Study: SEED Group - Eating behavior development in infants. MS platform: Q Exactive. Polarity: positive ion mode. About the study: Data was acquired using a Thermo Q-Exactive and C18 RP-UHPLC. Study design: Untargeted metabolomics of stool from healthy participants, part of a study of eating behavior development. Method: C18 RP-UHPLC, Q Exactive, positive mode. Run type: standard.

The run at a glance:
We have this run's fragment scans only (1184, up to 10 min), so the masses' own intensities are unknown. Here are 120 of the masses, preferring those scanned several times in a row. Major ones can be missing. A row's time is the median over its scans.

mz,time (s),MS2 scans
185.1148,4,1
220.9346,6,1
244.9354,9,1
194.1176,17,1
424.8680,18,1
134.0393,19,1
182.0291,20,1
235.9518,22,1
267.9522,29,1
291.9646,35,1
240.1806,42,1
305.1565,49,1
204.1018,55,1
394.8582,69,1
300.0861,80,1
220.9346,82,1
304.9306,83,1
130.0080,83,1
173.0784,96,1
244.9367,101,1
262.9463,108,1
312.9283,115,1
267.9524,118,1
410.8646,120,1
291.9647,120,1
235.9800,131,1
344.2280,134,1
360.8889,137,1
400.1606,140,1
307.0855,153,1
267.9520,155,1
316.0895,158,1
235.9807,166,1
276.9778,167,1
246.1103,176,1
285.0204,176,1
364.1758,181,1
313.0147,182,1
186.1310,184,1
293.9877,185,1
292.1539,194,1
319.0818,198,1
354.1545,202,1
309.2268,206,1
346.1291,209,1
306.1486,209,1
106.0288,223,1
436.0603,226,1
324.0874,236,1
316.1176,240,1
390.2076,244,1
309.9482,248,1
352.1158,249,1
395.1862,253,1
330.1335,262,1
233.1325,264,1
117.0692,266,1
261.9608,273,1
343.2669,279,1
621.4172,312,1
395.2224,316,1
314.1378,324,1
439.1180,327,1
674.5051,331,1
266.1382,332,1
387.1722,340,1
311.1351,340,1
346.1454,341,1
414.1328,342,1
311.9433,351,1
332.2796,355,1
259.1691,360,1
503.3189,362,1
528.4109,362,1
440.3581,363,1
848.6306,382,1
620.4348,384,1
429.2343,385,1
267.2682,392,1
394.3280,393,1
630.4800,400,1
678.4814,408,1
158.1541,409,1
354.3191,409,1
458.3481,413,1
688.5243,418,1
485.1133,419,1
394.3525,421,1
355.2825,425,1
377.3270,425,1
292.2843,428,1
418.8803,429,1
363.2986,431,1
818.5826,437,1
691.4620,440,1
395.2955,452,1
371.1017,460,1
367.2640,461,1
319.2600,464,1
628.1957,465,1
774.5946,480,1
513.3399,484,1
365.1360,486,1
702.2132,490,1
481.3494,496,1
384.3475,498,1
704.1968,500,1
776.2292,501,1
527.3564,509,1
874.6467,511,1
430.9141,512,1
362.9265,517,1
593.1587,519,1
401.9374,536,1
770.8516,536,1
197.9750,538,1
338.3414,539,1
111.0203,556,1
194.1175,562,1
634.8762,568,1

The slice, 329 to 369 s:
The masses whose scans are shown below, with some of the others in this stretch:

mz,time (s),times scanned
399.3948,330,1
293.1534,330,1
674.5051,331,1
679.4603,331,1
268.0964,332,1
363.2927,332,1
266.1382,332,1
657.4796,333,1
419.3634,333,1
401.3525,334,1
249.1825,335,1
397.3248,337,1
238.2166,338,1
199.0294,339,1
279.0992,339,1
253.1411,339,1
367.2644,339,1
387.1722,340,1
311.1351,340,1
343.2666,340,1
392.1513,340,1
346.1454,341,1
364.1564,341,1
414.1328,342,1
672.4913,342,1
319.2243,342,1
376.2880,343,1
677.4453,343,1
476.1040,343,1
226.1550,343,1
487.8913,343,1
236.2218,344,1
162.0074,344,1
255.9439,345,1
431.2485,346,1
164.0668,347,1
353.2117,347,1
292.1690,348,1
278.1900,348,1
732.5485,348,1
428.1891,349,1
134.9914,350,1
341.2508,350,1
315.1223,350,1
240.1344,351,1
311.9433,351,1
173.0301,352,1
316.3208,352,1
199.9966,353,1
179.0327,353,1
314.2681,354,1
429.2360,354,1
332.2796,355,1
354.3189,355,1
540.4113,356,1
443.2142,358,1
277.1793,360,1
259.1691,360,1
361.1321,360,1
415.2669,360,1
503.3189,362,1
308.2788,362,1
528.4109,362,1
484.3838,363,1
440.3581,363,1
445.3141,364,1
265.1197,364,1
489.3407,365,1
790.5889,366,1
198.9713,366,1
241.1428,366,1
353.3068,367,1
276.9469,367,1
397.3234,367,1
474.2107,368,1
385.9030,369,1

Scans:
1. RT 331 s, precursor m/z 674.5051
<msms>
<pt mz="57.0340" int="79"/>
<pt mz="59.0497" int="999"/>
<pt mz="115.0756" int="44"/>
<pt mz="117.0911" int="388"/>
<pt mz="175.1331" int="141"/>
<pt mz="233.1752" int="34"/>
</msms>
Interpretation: [M+NH4]+ of C33H68O12: PPG (11), CC(O)COC(C)COC(C)COC(C)COC(C)COC(C)COC(C)COC(C)COC(C)COC(C)COC(C)CO. Estimated probability 0.94. Class: Organooxygen compounds.
Peaks: 57.0340 C3H5O+ | 59.0497 C3H7O+ | 115.0756 C6H11O2+ | 117.0911 C6H13O2+ | 175.1331 C9H19O3+
Possible structures for C33H68O12 [M+NH4]+ (probability): PPG (11), CC(O)COC(C)COC(C)COC(C)COC(C)COC(C)COC(C)COC(C)COC(C)COC(C)COC(C)CO, p=0.94 | other, p=0.06

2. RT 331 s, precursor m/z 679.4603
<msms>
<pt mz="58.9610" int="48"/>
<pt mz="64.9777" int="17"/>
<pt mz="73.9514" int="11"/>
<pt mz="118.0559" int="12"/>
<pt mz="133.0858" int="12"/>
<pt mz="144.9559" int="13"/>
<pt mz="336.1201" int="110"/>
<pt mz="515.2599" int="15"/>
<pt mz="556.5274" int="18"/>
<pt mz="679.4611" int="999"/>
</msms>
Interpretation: Elutes with scan 1, and together they fit one molecule, C33H68O12, as [M+NH4]+ there and [M+Na]+ here. So this ion is probably C33H68NaO12+.

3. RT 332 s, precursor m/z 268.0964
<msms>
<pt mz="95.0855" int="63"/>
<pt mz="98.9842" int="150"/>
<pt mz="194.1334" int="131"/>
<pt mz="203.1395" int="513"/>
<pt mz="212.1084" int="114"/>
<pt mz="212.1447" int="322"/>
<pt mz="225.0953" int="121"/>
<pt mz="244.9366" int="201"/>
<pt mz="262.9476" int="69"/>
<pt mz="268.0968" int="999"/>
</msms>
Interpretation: Ion formula probably C16H14NO3+. This scan alone may not settle the call. Much of the strong signal is not assigned to this ion.

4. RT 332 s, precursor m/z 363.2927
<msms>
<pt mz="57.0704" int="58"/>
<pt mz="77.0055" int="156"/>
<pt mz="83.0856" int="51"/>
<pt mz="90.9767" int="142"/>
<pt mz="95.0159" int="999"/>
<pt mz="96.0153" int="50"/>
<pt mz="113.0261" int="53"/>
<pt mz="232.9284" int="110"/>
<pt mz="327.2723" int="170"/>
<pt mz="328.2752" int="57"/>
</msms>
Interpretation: Mass differences fit 2 H2O to 327.2723. Fragments with one fitting formula: 83.0856 C6H11+, 57.0704 C4H9+.

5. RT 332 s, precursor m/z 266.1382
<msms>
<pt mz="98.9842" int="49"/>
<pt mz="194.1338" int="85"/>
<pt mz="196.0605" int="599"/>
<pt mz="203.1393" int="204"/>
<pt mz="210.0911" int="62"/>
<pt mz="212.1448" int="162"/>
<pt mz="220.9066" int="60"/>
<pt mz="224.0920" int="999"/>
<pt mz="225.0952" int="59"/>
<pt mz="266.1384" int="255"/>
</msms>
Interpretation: Mass differences fit C3H6 to 224.0920. Formula candidates: C14H20NO4+ 0.26.

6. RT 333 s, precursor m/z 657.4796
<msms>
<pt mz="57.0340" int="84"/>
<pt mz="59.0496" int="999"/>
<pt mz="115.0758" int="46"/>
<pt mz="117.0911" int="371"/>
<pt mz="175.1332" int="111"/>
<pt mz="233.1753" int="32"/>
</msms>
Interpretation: Elutes with scan 1, and the two masses fit one molecule, C33H68O12, as [M+NH4]+ there and [M+H]+ here. [M+H]+ of C33H68O12: PPG (11), CC(O)COC(C)COC(C)COC(C)COC(C)COC(C)COC(C)COC(C)COC(C)COC(C)COC(C)CO. Estimated probability 0.93.
Peaks: 57.0340 C3H5O+ | 59.0496 C3H7O+ | 115.0758 C6H11O2+ | 117.0911 C6H13O2+ | 175.1332 C9H19O3+
Possible structures for C33H68O12 [M+H]+ (probability): PPG (11), CC(O)COC(C)COC(C)COC(C)COC(C)COC(C)COC(C)COC(C)COC(C)COC(C)COC(C)CO, p=0.93 | other, p=0.07

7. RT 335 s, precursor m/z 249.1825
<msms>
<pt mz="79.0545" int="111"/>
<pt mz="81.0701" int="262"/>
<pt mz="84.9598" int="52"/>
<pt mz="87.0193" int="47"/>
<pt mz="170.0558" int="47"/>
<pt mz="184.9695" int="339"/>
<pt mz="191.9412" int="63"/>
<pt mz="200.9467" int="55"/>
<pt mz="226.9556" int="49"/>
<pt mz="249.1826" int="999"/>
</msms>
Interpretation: Ion formula probably C14H26NaO2+. This ion alone may not settle the call.

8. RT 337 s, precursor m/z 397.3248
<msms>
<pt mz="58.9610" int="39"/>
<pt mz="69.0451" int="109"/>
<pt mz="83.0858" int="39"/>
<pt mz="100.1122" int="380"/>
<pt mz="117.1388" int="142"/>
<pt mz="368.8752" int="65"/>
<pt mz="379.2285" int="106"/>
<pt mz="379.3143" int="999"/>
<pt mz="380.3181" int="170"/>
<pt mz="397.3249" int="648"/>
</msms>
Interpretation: Mass differences fit H2O to 379.3143. Fragments with one fitting formula: 117.1388 C6H17N2+, 100.1122 C6H14N+, 69.0451 C3H5N2+. Formula candidates: C23H45N2OS+ 0.36.

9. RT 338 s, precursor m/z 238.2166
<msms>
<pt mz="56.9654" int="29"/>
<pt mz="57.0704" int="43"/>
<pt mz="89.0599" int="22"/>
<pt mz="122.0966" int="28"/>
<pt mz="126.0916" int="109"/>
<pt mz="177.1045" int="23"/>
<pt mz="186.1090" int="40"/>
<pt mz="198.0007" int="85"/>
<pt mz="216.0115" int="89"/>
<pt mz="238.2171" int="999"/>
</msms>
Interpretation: Ion formula probably C15H28NO+.

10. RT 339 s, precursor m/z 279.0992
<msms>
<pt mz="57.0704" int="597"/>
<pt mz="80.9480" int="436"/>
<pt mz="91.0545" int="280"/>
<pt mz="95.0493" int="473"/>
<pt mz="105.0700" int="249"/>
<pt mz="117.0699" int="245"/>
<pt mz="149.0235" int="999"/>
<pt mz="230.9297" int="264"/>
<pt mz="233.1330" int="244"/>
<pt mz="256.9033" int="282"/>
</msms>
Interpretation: Fragments with one fitting formula: 117.0699 C9H9+, 105.0700 C8H9+, 91.0545 C7H7+, 57.0704 C4H9+. Formula candidates: C11H20O6P+ 0.09.

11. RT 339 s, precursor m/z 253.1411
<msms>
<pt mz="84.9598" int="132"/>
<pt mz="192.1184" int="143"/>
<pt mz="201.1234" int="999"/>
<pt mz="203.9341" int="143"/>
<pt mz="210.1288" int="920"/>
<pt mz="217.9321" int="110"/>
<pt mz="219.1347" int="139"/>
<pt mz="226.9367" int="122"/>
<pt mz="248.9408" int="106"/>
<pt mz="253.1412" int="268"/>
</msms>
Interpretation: Ion formula probably C12H22NaO4+. This spectrum alone may not be enough to confirm it. Much of the strong signal is not assigned to this ion.

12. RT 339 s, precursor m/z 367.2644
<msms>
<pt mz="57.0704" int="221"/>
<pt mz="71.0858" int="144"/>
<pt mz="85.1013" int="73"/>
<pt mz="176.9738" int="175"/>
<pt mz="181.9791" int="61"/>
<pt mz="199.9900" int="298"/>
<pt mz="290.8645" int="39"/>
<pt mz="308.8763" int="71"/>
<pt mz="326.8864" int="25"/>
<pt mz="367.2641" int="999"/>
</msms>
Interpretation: Fragments with one fitting formula: 85.1013 C6H13+, 71.0858 C5H11+, 57.0704 C4H9+.

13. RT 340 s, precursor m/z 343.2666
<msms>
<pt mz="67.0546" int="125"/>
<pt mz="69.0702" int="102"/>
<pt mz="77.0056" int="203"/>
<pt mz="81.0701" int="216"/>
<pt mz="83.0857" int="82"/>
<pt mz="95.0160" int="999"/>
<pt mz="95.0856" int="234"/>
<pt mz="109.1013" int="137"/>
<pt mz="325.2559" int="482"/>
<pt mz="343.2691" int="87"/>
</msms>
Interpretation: Ion formula probably C20H39O2S+. Estimated probability 0.62.
Peaks: 67.0546 C5H7+ | 69.0702 C5H9+ | 77.0056 C2H5OS+ | 81.0701 C6H9+ | 83.0857 C6H11+ | 95.0160 C2H7O2S+ | 95.0856 C7H11+ | 109.1013 C8H13+ | 325.2559 C20H37OS+ (loss of H2O) | 343.2691 C20H39O2S+ precursor
Possible structures for C20H38O2S [M+H]+ (probability): CCCCCC=CCC=CCCCCCCCCS(=O)CCO (in silico), p=0.16 | other, p=0.84

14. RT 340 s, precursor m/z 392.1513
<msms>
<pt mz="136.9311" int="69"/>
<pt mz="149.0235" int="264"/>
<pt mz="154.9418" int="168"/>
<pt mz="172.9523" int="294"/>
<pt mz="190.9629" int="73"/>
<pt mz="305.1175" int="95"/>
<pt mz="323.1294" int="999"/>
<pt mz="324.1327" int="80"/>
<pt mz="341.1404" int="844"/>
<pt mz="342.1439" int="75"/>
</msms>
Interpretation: Formula candidates: C18H27NNaO5S+ 0.09.

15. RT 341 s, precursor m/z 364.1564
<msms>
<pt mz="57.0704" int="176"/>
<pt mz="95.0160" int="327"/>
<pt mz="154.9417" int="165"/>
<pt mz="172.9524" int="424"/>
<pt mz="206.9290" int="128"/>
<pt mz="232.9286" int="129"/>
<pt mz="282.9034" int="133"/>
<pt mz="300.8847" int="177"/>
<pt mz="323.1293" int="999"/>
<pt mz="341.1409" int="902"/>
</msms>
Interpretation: Fragments with one fitting formula: 57.0704 C4H9+.

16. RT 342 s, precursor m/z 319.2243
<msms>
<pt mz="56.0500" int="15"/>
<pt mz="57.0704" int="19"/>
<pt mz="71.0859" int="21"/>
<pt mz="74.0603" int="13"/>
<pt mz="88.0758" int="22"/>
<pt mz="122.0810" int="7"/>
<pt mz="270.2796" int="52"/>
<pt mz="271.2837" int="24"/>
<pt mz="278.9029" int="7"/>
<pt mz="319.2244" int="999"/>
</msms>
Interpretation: Fragments with one fitting formula: 122.0810 C4H12NO3+, 88.0758 C4H10NO+, 74.0603 C3H8NO+, 71.0859 C5H11+, 57.0704 C4H9+, 56.0500 C3H6N+.

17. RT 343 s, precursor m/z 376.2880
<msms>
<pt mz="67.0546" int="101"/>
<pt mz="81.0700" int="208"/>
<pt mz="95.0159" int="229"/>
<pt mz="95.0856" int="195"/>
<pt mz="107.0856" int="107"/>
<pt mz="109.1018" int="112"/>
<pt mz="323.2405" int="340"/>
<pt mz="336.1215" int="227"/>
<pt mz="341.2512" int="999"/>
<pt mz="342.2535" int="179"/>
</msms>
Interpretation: Mass differences fit H2O + NH3 to 341.2512. Fragments with one fitting formula: 109.1018 C8H13+, 107.0856 C8H11+, 95.0856 C7H11+, 81.0700 C6H9+, 67.0546 C5H7+. Formula candidates: C20H42NO3S+ 0.43.

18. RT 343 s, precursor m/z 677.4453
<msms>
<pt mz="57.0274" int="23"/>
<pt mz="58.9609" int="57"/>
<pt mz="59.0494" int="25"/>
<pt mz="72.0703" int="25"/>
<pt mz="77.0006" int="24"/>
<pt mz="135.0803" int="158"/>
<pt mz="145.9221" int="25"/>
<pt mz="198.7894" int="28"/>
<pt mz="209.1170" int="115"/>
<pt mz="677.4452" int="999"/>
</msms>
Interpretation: Ion C33H66NaO12+, likely [M+Na]+ of C33H66O12; structure open. Estimated probability 0.90. Class: Organooxygen compounds. This ion alone may not settle the call.
Peaks: 59.0494 C3H7O+ | 135.0803 C9H11O+ | 209.1170 C12H17O3+ | 677.4452 C33H66NaO12+ precursor

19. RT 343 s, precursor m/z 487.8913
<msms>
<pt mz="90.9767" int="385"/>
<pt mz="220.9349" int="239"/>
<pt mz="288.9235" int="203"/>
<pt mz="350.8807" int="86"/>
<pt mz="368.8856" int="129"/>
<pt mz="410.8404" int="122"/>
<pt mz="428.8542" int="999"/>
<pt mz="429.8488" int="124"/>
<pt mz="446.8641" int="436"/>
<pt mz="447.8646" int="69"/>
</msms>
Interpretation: Likely inorganic or metal-containing ion. Estimated probability 0.80.

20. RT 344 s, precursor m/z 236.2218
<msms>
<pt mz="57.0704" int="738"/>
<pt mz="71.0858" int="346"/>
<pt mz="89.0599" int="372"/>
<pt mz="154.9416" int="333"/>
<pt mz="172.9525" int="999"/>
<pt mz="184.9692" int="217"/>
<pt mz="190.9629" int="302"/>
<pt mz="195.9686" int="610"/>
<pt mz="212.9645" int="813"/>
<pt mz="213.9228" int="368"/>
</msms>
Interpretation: Ion formula probably C12H30NO3+. Much of the strong signal is not assigned to this ion.

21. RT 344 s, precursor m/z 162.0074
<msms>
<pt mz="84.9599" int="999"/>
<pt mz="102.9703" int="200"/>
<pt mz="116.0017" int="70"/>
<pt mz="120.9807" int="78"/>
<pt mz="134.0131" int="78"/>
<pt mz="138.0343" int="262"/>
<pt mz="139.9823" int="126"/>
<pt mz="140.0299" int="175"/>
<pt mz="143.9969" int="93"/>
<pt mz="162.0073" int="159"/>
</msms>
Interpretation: Likely metal adduct ion. Estimated probability 0.64.

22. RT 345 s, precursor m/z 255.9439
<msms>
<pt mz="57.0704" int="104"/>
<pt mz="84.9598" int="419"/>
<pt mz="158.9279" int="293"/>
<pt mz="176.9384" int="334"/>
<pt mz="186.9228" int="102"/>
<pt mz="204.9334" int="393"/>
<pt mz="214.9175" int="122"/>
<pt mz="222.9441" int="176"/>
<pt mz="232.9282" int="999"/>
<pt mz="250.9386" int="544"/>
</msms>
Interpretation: Likely inorganic or metal-containing ion. Estimated probability 0.80.

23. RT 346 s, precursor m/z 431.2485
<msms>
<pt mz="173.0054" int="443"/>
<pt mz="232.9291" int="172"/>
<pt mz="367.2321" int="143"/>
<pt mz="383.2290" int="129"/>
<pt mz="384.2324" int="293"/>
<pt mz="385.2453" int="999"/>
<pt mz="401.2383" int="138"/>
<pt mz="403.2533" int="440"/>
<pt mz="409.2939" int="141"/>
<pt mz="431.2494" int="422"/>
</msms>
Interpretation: Mass differences fit CO to 403.2533, CH2O to 401.2383, CH2O2 to 385.2453, CH2O2 + H2O to 367.2321.

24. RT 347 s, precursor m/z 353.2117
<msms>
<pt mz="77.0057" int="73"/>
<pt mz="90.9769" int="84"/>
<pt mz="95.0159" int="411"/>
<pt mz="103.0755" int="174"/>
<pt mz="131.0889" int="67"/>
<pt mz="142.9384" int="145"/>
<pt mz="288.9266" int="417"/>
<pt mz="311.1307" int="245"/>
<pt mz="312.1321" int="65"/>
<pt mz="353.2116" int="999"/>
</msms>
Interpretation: No confident match or formula.

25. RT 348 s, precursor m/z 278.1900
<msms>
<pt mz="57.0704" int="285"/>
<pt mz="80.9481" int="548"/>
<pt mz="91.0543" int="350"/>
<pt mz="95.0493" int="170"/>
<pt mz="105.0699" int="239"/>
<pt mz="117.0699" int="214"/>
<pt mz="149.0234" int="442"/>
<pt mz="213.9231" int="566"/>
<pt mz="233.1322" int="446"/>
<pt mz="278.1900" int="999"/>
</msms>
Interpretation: Ion formula probably C20H24N+.

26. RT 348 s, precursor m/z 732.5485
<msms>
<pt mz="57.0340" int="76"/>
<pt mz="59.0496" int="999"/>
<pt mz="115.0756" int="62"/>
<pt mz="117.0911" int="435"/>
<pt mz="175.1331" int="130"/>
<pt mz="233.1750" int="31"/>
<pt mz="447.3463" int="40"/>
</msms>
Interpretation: [M+NH4]+ of C36H74O13: PPG (12), CC(O)COC(C)COC(C)COC(C)COC(C)COC(C)COC(C)COC(C)COC(C)COC(C)COC(C)COC(C)CO. Estimated probability 0.95. Class: Organooxygen compounds.
Peaks: 57.0340 C3H5O+ | 59.0496 C3H7O+ | 115.0756 C6H11O2+ | 117.0911 C6H13O2+ | 175.1331 C9H19O3+
Possible structures for C36H74O13 [M+NH4]+ (probability): PPG (12), CC(O)COC(C)COC(C)COC(C)COC(C)COC(C)COC(C)COC(C)COC(C)COC(C)COC(C)COC(C)CO, p=0.95 | other, p=0.05

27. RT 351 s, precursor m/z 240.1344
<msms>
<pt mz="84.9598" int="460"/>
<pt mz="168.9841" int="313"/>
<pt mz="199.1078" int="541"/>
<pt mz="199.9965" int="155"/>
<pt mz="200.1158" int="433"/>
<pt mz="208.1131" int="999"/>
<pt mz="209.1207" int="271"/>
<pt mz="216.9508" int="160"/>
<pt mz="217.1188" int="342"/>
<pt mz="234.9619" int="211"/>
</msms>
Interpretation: Unknown.

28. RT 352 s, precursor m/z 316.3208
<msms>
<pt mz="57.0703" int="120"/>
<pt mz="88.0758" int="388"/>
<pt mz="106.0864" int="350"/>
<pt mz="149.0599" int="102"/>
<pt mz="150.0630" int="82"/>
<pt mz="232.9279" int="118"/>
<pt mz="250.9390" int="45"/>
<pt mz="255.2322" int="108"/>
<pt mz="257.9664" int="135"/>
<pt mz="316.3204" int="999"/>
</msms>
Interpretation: Ion C19H42NO2+, likely [M+H]+ of C19H41NO2; structure open. Estimated probability 0.84.
Peaks: 57.0703 C4H9+ | 88.0758 C4H10NO+ | 106.0864 C4H12NO2+ | 316.3204 C19H42NO2+ precursor
Possible structures (probability): 2-[2-hydroxyethyl(pentadecyl)amino]ethanol, CCCCCCCCCCCCCCCN(CCO)CCO as [M+H]+, p=0.31 | FA 19:0, CCCCCCCCCCCCCCCCCCC(=O)O as [M+NH4]+, p=0.16 | Methyl stearate, CCCCCCCCCCCCCCCCCC(=O)OC as [M+NH4]+, p=0.08 | other, p=0.45

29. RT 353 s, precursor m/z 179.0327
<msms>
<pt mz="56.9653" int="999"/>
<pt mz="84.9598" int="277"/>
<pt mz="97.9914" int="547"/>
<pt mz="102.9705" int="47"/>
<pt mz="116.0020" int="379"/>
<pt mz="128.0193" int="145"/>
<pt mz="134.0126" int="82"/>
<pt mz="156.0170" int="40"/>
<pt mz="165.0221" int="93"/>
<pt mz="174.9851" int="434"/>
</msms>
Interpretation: Likely calcium adduct ion: CaC3H11N2O4+. Estimated probability 0.54.

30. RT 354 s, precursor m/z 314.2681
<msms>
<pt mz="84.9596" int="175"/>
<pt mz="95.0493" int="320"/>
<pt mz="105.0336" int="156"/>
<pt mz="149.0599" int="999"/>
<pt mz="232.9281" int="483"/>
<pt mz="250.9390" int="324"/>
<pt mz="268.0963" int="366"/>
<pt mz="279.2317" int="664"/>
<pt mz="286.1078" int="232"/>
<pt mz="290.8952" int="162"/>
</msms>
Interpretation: Composition C18H36NO3+; not identified further.

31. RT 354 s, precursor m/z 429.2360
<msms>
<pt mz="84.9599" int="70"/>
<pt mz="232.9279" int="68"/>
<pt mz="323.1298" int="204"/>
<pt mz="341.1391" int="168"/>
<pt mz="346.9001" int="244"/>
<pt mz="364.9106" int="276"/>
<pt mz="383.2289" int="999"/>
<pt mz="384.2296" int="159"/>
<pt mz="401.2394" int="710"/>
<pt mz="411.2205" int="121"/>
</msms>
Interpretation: Mass differences fit CO to 401.2394, CH2O2 to 383.2289.

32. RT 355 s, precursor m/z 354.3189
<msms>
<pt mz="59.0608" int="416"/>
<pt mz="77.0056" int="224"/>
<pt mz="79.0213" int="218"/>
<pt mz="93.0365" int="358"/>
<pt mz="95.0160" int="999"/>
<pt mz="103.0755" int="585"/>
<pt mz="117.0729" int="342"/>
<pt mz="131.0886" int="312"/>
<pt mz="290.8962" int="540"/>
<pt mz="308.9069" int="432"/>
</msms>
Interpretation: Fragments with one fitting formula: 59.0608 C2H7N2+.

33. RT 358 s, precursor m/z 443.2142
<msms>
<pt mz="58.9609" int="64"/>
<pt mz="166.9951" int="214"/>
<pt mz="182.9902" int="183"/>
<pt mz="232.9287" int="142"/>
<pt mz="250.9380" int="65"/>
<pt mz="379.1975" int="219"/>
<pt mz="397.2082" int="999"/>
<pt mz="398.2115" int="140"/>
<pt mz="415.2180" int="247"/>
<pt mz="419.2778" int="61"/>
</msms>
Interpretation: Mass differences fit CO to 415.2180, CH2O2 to 397.2082, CH2O2 + H2O to 379.1975.

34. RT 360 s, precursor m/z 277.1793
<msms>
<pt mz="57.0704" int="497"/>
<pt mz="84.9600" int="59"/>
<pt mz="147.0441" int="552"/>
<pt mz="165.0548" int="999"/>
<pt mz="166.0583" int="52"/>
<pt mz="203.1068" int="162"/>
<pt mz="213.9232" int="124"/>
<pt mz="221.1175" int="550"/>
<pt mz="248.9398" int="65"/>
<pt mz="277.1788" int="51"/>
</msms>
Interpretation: Ion C17H25O3+, likely [M+H]+ of C17H24O3; structure open. Estimated probability 0.98. Class: Cinnamic acids and derivatives.
Peaks: 57.0704 C4H9+ | 147.0441 C9H7O2+ | 165.0548 C9H9O3+ | 203.1068 C13H15O2+ (loss of C4H10O) | 221.1175 C13H17O3+ (loss of C4H8) | 277.1788 C17H25O3+ precursor
Possible structures for C17H24O3 [M+H]+ (probability): 3,5-Di-tert-butyl-4-hydroxycinnamic acid, (E)-, CC(C)(C)c1cc(C=CC(=O)O)cc(C(C)(C)C)c1O, p=0.56 | 6,8-ditert-butyl-2-hydroxy-2,3-dihydrochromen-4-one, CC(C)(C)c1cc2c(c(C(C)(C)C)c1)OC(O)CC2=O, p=0.04 | other, p=0.40

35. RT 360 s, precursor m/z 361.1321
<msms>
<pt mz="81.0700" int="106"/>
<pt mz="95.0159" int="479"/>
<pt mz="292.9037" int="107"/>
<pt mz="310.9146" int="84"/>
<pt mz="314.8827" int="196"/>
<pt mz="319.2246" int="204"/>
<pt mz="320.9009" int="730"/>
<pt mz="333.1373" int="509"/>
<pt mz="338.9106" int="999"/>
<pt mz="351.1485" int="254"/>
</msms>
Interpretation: Mass differences fit CO to 333.1373. Fragments with one fitting formula: 81.0700 C6H9+.

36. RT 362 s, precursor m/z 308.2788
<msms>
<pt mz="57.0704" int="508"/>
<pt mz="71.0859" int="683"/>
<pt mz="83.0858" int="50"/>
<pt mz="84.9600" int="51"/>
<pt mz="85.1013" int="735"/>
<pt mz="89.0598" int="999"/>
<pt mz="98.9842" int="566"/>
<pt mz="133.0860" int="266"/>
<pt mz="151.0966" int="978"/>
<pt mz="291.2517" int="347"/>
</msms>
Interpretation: Ion C16H38NO4+, likely [M+NH4]+ of C16H34O4; structure open. Estimated probability 0.95. Class: Organooxygen compounds.
Peaks: 57.0704 C4H9+ | 71.0859 C5H11+ | 83.0858 C6H11+ | 85.1013 C6H13+ | 151.0966 C6H15O4+ | 291.2517 C16H35O4+ (loss of NH3)
Possible structures for C16H34O4 [M+NH4]+ (probability): 2-[2-(2-decoxyethoxy)ethoxy]ethanol, CCCCCCCCCCOCCOCCOCCO, p=0.49 | 2-[2-[2-(8-methylnonoxy)ethoxy]ethoxy]ethanol, CC(C)CCCCCCCOCCOCCOCCO, p=0.14 | 2-[2-[2-(3-methylnonoxy)ethoxy]ethoxy]ethanol, CCCCCCC(C)CCOCCOCCOCCO, p=0.06 | 2-[2-[2-(7-methylnonoxy)ethoxy]ethoxy]ethanol, CCC(C)CCCCCCOCCOCCOCCO, p=0.04 | other, p=0.27

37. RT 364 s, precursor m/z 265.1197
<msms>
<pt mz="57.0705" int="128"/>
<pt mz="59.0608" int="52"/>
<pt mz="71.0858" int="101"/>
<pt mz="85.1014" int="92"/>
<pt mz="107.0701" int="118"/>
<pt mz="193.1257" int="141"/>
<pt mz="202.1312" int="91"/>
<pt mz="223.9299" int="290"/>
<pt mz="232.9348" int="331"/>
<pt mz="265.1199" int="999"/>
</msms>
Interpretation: Fragments with one fitting formula: 107.0701 C4H11O3+, 85.1014 C6H13+, 71.0858 C5H11+, 59.0608 C2H7N2+, 57.0705 C4H9+.

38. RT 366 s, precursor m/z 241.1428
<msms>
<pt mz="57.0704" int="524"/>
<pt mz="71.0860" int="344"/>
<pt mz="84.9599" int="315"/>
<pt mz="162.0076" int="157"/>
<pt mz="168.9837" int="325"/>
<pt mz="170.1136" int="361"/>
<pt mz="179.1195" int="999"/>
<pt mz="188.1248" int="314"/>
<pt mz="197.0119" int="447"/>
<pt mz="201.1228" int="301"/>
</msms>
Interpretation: Ion formula probably C13H21O4+. This spectrum alone may not be enough to confirm it. Much of the strong signal is not assigned to this ion.

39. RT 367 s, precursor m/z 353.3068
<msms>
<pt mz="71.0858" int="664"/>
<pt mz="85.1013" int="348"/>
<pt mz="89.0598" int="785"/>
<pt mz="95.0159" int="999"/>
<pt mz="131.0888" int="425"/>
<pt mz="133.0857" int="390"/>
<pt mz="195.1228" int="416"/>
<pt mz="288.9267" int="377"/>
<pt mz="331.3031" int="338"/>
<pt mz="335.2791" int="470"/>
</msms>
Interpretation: Fragments with one fitting formula: 89.0598 C4H9O2+, 85.1013 C6H13+, 71.0858 C5H11+.

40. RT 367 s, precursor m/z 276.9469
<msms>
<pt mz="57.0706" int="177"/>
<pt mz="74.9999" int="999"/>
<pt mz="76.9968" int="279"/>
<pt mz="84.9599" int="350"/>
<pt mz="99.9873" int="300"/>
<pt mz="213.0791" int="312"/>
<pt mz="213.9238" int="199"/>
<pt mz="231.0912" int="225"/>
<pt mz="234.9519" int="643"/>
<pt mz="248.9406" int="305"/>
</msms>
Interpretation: Fragments with one fitting formula: 57.0706 C4H9+.

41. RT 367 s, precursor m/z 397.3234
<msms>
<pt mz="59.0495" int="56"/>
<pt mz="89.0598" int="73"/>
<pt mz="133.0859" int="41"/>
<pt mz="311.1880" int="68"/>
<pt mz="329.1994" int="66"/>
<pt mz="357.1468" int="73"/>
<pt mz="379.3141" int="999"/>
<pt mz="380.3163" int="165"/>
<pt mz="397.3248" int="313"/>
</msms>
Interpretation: Mass differences fit H2O to 379.3141. Formula candidates: C26H41N2O+ 0.77. The first would be C26H40N2O as [M+H]+. If C26H41N2O+: peaks explained: 379.3141 C26H39N2+, 59.0495 C3H7O+.

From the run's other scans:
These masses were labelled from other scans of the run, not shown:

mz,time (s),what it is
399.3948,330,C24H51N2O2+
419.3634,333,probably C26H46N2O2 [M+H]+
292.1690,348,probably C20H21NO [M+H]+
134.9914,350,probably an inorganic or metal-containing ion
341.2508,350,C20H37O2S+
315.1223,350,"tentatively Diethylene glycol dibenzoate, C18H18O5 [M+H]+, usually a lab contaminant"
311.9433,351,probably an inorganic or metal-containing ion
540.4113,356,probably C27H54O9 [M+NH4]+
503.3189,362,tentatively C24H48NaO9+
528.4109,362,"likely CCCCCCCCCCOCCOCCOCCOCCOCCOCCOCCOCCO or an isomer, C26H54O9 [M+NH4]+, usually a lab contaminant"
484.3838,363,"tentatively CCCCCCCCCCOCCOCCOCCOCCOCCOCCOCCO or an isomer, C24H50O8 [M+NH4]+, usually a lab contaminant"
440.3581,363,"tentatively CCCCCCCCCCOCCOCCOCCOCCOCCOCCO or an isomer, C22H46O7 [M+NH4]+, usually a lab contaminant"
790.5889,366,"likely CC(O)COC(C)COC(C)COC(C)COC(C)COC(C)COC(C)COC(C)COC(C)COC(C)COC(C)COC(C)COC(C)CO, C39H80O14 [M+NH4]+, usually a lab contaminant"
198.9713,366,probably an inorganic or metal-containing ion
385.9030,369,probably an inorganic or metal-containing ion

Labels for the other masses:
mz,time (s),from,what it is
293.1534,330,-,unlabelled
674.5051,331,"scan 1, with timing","probably [M+NH4]+ of the molecule that gives 657.4796 (PPG (11)), usually a lab contaminant"
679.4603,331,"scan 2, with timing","probably [M+Na]+ of the molecule that gives 657.4796 (PPG (11)), usually a lab contaminant"
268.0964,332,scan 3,tentatively C16H14NO3+ (the spectrum may be mixed)
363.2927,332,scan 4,unlabelled
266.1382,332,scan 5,unlabelled
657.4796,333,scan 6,"PPG (11), C33H68O12 [M+H]+, usually a lab contaminant"
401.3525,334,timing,probably [M+H-H2O]+ of the molecule that gives 419.3634 (C26H46N2O2)
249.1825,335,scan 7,tentatively C14H26NaO2+
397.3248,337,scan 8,unlabelled
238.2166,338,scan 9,tentatively C15H28NO+
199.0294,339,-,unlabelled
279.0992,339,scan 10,unlabelled
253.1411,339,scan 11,tentatively C12H22NaO4+ (the spectrum may be mixed)
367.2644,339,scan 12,unlabelled
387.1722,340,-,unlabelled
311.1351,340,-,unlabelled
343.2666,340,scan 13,tentatively C20H39O2S+
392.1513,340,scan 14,unlabelled
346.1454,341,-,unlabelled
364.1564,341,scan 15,unlabelled
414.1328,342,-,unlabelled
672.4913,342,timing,probably [M+NH4]+ of the molecule that gives 677.4453 (C33H66O12)
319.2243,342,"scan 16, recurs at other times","unlabelled (perhaps background, or a peak's tail)"
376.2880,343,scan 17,unlabelled
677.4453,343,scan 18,probably C33H66O12 [M+Na]+
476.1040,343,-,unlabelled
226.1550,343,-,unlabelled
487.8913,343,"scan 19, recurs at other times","probably an inorganic or metal-containing ion (perhaps background, or a peak's tail)"
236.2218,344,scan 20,tentatively C12H30NO3+ (the spectrum may be mixed)
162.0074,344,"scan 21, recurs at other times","probably a metal adduct ion (perhaps background, or a peak's tail)"
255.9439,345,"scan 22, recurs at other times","probably an inorganic or metal-containing ion (perhaps background, or a peak's tail)"
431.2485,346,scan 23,unlabelled
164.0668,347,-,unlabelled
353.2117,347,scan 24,unlabelled
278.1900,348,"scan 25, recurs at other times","tentatively C20H24N+ (perhaps background, or a peak's tail)"
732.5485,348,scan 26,"PPG (12), C36H74O13 [M+NH4]+, usually a lab contaminant"
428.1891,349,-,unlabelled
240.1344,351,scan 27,unlabelled
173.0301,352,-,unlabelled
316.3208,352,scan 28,probably C19H41NO2 [M+H]+
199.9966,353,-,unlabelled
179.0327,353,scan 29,probably a calcium adduct ion
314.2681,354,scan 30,probably C18H36NO3+
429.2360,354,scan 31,unlabelled
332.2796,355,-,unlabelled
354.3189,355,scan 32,unlabelled
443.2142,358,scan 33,unlabelled
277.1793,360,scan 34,probably C17H24O3 [M+H]+
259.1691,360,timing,probably [M+H-H2O]+ of the molecule that gives 277.1793 (C17H24O3)
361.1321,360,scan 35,unlabelled
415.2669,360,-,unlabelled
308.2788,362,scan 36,"probably C16H34O4 [M+NH4]+, in a PEG-type series, so probably a contaminant"
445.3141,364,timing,"probably [M+Na]+ of the molecule that gives 440.3581 (tentatively CCCCCCCCCCOCCOCCOCCOCCOCCOCCO or an isomer), usually a lab contaminant"
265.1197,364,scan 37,unlabelled
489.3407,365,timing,"probably [M+Na]+ of the molecule that gives 484.3838 (tentatively CCCCCCCCCCOCCOCCOCCOCCOCCOCCOCCO or an isomer), usually a lab contaminant"
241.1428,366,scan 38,tentatively C13H21O4+ (the spectrum may be mixed)
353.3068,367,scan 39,unlabelled
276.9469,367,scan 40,unlabelled
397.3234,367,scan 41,unlabelled
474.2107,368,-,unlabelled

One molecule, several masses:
- At 333 s, 3 masses probably come from one molecule, PPG (11) (C33H68O12), usually a lab contaminant: 657.4796 [M+H]+, 679.4603 [M+Na]+ and 674.5051 [M+NH4]+.
- At 333 s, 2 masses probably come from one molecule, C26H46N2O2: 419.3634 [M+H]+ and 401.3525 [M+H-H2O]+.
- At 343 s, 2 masses probably come from one molecule, C33H66O12: 677.4453 [M+Na]+ and 672.4913 [M+NH4]+.
- At 360 s, 2 masses probably come from one molecule, C17H24O3: 277.1793 [M+H]+ and 259.1691 [M+H-H2O]+.
- At 363 s, 2 masses probably come from one molecule, tentatively CCCCCCCCCCOCCOCCOCCOCCOCCOCCOCCO or an isomer (C24H50O8), usually a lab contaminant: 484.3838 [M+NH4]+ and 489.3407 [M+Na]+.
- At 363 s, 2 masses probably come from one molecule, tentatively CCCCCCCCCCOCCOCCOCCOCCOCCOCCO or an isomer (C22H46O7), usually a lab contaminant: 440.3581 [M+NH4]+ and 445.3141 [M+Na]+.